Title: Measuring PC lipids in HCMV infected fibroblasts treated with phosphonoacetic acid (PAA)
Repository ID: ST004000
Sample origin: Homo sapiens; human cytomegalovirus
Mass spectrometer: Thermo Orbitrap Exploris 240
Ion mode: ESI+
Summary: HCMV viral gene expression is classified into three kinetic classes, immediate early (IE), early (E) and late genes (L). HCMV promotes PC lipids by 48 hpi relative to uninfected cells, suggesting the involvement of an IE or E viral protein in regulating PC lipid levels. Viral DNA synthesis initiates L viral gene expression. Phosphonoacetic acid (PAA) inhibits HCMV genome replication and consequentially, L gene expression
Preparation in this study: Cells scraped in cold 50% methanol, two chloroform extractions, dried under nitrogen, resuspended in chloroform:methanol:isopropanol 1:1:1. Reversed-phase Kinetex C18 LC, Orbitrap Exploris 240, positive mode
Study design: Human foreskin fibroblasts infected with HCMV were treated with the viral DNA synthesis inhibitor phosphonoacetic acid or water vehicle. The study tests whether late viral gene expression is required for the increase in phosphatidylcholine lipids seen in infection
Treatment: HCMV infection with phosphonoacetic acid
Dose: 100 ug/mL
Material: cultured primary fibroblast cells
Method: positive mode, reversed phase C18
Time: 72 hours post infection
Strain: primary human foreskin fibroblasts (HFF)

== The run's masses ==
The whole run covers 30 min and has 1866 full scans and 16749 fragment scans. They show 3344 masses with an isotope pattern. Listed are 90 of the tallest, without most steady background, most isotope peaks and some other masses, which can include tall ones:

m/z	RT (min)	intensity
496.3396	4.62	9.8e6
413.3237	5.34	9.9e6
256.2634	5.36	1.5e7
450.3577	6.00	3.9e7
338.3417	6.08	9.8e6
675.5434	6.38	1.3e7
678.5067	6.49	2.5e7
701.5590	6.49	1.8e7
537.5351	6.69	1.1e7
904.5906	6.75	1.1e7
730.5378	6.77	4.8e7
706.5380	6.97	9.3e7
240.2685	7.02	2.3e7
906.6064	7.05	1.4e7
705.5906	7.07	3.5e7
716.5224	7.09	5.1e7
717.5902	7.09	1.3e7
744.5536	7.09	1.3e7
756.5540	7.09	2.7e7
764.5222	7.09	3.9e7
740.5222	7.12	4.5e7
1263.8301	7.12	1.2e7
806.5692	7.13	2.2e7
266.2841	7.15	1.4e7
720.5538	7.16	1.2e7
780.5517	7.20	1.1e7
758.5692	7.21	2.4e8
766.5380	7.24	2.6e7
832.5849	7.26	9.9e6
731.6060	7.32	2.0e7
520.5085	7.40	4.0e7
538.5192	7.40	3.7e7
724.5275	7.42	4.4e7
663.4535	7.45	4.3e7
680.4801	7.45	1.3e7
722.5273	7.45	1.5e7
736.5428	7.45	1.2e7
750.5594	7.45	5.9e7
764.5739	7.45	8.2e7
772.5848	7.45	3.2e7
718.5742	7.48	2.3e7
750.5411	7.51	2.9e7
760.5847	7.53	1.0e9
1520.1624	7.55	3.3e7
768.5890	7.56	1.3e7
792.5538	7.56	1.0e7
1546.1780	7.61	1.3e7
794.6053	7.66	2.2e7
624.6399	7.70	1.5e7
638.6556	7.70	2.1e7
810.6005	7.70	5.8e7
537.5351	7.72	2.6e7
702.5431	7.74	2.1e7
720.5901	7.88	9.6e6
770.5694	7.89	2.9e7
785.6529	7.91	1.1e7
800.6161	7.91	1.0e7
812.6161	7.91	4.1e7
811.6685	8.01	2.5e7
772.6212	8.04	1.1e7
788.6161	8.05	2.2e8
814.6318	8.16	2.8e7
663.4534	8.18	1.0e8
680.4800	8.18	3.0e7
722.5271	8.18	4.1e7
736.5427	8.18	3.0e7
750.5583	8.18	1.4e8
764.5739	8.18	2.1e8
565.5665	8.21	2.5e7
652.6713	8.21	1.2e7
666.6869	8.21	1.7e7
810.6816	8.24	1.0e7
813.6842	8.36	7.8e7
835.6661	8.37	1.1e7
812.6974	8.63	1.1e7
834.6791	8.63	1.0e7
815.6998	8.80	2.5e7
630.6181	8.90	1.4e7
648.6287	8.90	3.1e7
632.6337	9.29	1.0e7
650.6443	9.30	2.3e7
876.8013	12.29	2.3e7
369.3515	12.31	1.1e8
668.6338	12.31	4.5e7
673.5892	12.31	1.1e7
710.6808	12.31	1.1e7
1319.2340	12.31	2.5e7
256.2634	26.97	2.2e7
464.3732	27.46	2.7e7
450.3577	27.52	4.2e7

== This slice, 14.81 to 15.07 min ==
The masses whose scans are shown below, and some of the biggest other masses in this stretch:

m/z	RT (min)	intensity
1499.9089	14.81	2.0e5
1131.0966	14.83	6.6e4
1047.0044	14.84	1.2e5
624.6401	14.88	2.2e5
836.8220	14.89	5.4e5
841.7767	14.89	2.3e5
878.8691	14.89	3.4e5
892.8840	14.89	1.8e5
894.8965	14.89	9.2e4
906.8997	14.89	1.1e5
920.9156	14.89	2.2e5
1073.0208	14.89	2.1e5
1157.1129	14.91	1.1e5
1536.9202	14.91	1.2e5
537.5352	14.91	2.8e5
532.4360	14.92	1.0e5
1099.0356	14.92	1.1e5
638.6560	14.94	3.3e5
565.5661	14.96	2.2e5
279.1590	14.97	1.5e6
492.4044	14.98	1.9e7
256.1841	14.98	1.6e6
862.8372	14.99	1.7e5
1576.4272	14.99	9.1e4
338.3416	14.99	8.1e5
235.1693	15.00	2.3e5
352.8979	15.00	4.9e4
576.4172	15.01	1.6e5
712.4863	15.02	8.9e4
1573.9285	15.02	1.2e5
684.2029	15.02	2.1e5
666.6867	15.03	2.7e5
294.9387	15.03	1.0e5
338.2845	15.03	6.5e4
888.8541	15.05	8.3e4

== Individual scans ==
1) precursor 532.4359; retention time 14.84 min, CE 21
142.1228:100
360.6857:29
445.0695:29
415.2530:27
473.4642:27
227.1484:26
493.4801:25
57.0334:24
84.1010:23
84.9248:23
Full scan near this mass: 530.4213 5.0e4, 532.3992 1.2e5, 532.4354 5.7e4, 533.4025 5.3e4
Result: Candidate ion formulas, none certain: C33H58NO4+ 0.11. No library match. The spectrum may be mixed.

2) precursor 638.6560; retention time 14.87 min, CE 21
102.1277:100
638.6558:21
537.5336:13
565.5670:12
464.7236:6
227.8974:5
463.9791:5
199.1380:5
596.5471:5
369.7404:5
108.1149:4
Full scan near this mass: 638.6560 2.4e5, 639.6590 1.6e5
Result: Candidate ion formulas, none certain: C40H84N3O2+ 0.39. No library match.

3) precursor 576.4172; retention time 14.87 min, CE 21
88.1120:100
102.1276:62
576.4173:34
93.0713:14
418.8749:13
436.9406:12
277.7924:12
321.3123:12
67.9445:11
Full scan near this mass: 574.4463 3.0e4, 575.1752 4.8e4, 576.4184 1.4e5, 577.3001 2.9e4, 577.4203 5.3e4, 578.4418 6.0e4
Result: Formula: undetermined. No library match.

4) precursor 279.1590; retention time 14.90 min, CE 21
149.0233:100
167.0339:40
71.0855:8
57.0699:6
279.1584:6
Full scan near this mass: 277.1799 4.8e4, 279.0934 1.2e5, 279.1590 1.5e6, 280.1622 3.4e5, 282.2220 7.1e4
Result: [M+H]+ of C16H22O4; best candidate, uncertain: MEHP, CCCCC(CC)COC(=O)c1ccccc1C(=O)O. Likely class: Benzene and substituted derivatives.
Possible structures for C16H22O4 [M+H]+ (probability): MEHP, CCCCC(CC)COC(=O)c1ccccc1C(=O)O 0.67; Octyl hydrogen phthalate, CCCCCCCCOC(=O)c1ccccc1C(=O)O 0.04; other 0.29
Peaks: 279.1584: C16H23O4+ (precursor); 167.0339: C8H7O4+ (loss of C8H16); 149.0233: C8H5O3+ (loss of C8H18O); 71.0855: C5H11+; 57.0699: C4H9+

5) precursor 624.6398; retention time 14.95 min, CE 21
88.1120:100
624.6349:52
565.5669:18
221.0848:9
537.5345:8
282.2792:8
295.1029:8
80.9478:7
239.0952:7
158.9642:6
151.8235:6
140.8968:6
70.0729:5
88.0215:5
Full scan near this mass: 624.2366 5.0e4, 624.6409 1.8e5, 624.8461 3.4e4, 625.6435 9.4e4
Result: Precursor loses C3H9N to 565.5669. Candidate ion formulas, none certain: C39H82N3O2+ 0.23. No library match.

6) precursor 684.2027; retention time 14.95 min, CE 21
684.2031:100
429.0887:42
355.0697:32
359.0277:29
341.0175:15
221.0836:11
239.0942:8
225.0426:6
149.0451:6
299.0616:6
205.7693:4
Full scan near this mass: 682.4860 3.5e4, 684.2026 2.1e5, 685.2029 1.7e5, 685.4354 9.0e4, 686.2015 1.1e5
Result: Reads as siloxane background ion.

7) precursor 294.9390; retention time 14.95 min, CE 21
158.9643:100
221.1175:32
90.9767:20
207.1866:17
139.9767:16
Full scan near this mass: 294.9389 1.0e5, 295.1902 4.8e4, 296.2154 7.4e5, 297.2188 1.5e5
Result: Reads as salt cluster ion.

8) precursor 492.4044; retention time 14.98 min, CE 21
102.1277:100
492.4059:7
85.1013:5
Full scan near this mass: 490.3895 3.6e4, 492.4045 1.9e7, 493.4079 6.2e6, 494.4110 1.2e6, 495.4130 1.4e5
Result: [M+H]+ of C30H53NO4; best candidate, uncertain: CCCCCCNC(=O)CCC(C)C1CCC2C3C(O)CC4CC(O)CCC4(C)C3CC(O)C12C.
Possible structures for C30H53NO4 [M+H]+ (probability): CCCCCCNC(=O)CCC(C)C1CCC2C3C(O)CC4CC(O)CCC4(C)C3CC(O)C12C 0.51; CCCCCCNC(=O)CCC(C)C1CCC2C3C(O)C(O)C4CC(O)CCC4(C)C3CCC12C (in silico) 0.04; other 0.45
Peaks: 492.4059: C30H54NO4+ (precursor); 102.1277: C6H16N+; 85.1013: C6H13+

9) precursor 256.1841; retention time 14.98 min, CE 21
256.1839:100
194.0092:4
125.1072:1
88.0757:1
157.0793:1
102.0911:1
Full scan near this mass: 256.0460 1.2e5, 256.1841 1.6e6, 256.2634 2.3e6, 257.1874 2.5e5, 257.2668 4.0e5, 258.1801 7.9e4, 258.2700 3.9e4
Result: Formula: undetermined. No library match. The spectrum may be mixed.

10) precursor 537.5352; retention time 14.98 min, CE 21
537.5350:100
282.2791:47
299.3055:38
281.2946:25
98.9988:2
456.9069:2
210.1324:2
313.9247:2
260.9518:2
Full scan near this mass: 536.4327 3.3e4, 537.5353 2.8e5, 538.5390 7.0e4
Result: [M+H]+ of C34H68N2O2; probably N-[2-(hexadecanoylamino)ethyl]hexadecanamide, CCCCCCCCCCCCCCCC(=O)NCCNC(=O)CCCCCCCCCCCCCCC or a near isomer. Likely class: Fatty Acyls.
Peaks: 537.5350: C34H69N2O2+ (precursor); 299.3055: C18H39N2O+; 282.2791: C18H36NO+; 281.2946: C18H37N2+

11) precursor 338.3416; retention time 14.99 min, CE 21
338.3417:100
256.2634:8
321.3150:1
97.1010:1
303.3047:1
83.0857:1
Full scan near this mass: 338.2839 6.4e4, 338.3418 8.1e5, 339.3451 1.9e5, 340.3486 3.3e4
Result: C22H44NO+; most likely C22H43NO as [M+H]+. No structure assigned.
Possible structures for C22H43NO [M+H]+ (probability): N-cyclohexylhexadecanamide, CCCCCCCCCCCCCCCC(=O)NC1CCCCC1 0.11; other 0.89
Peaks: 338.3417: C22H44NO+ (precursor); 321.3150: C22H41O+ (loss of NH3); 303.3047: C22H39+ (loss of H2O + NH3); 256.2634: C16H34NO+ (loss of C6H10); 97.1010: C7H13+; 83.0857: C6H11+

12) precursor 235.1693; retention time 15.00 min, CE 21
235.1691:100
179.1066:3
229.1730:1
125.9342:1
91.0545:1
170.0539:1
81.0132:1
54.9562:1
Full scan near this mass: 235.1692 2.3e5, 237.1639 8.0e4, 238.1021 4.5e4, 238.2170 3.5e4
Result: Tentative composition C15H23O2+.

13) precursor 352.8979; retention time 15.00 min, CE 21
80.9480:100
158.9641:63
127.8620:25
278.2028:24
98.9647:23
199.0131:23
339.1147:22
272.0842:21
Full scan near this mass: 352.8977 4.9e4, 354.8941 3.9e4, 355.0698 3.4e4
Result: Reads as salt cluster ion (C4H4O8ClNa6+). A better scan would help confirm this.

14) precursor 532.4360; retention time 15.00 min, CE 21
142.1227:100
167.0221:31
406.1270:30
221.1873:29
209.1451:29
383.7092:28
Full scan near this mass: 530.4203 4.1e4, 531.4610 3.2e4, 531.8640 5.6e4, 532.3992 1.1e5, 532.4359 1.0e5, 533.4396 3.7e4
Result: Tentative composition C33H58NO4+. The spectrum may be mixed.
Possible structures for C33H54O4 [M+NH4]+ (probability): CCCOC(=O)C12CCC(C)(C)CC1C1=CCC3C4(C)CC(O)C(O)C(C)(C)C4CCC3(C)C1(C)CC2 0.12; other 0.88
Peaks: 167.0221: C7H5NO4+•; 142.1227: C8H16NO+

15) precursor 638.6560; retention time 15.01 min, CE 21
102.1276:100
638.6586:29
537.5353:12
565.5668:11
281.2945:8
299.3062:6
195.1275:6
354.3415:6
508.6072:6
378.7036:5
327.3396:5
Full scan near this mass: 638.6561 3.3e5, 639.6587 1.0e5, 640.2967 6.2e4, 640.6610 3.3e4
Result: Candidate ion formulas, none certain: C40H84N3O2+ 0.49. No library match.

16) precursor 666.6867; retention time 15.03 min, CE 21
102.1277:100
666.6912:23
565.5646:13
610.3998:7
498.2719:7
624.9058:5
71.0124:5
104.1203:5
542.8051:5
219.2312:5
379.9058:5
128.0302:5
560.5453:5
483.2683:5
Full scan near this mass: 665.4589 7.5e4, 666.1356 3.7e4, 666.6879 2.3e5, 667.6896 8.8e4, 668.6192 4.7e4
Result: Candidate ion formulas, none certain: C42H88N3O2+ 0.15. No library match.

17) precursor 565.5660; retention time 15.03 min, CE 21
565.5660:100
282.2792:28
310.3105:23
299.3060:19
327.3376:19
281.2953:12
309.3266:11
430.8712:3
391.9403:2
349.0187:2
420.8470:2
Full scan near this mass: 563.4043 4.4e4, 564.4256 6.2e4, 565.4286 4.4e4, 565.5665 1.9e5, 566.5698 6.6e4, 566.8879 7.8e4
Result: [M+H]+ of C36H72N2O2; probably N-[2-(hexadecanoylamino)ethyl]octadecanamide, CCCCCCCCCCCCCCCCCC(=O)NCCNC(=O)CCCCCCCCCCCCCCC or a near isomer.
Peaks: 565.5660: C36H73N2O2+ (precursor); 327.3376: C20H43N2O+; 310.3105: C20H40NO+; 309.3266: C20H41N2+; 299.3060: C18H39N2O+; 282.2792: C18H36NO+; 281.2953: C18H37N2+

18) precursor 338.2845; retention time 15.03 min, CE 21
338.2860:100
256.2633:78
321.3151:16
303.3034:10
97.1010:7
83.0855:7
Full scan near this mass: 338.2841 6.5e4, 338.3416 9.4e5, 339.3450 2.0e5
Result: Formula: undetermined. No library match. The spectrum may be mixed.

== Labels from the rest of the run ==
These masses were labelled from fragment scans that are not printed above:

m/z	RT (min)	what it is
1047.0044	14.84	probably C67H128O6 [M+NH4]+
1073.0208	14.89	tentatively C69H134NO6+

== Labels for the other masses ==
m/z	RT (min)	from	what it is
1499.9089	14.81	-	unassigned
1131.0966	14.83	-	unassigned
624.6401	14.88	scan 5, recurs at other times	unassigned (perhaps background, or a peak's tail)
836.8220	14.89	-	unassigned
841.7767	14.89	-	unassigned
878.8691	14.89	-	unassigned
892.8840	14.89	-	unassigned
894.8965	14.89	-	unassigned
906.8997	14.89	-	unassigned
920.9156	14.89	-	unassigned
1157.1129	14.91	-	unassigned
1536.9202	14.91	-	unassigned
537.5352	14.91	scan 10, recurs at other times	likely N-[2-(hexadecanoylamino)ethyl]hexadecanamide or an isomer, C34H68N2O2 [M+H]+, usually a lab contaminant (perhaps background, or a peak's tail)
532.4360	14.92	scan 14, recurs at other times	tentatively C33H58NO4+ (the spectrum may be mixed) (perhaps background, or a peak's tail)
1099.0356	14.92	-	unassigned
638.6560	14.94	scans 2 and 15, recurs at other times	unassigned (perhaps background, or a peak's tail)
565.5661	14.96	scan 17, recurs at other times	likely N-[2-(hexadecanoylamino)ethyl]octadecanamide or an isomer, C36H72N2O2 [M+H]+, usually a lab contaminant (perhaps background, or a peak's tail)
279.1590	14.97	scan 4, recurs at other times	tentatively MEHP, C16H22O4 [M+H]+, usually a lab contaminant (perhaps background, or a peak's tail)
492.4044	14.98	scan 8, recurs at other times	tentatively CCCCCCNC(=O)CCC(C)C1CCC2C3C(O)CC4CC(O)CCC4(C)C3CC(O)C12C, C30H53NO4 [M+H]+ (perhaps background, or a peak's tail)
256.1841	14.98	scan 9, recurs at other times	unassigned (perhaps background, or a peak's tail)
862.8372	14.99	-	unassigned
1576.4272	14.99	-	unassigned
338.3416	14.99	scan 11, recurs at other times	probably C22H43NO [M+H]+ (perhaps background, or a peak's tail)
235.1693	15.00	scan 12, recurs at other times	tentatively C15H23O2+ (perhaps background, or a peak's tail)
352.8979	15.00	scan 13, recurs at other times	probably a salt cluster ion (perhaps background, or a peak's tail)
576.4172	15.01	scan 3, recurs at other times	unassigned (perhaps background, or a peak's tail)
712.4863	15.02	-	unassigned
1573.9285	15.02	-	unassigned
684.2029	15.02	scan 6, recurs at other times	probably a siloxane background ion (perhaps background, or a peak's tail)
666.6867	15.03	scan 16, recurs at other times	unassigned (perhaps background, or a peak's tail)
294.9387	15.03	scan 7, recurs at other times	probably a salt cluster ion (perhaps background, or a peak's tail)
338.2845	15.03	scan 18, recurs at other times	unassigned (perhaps background, or a peak's tail)
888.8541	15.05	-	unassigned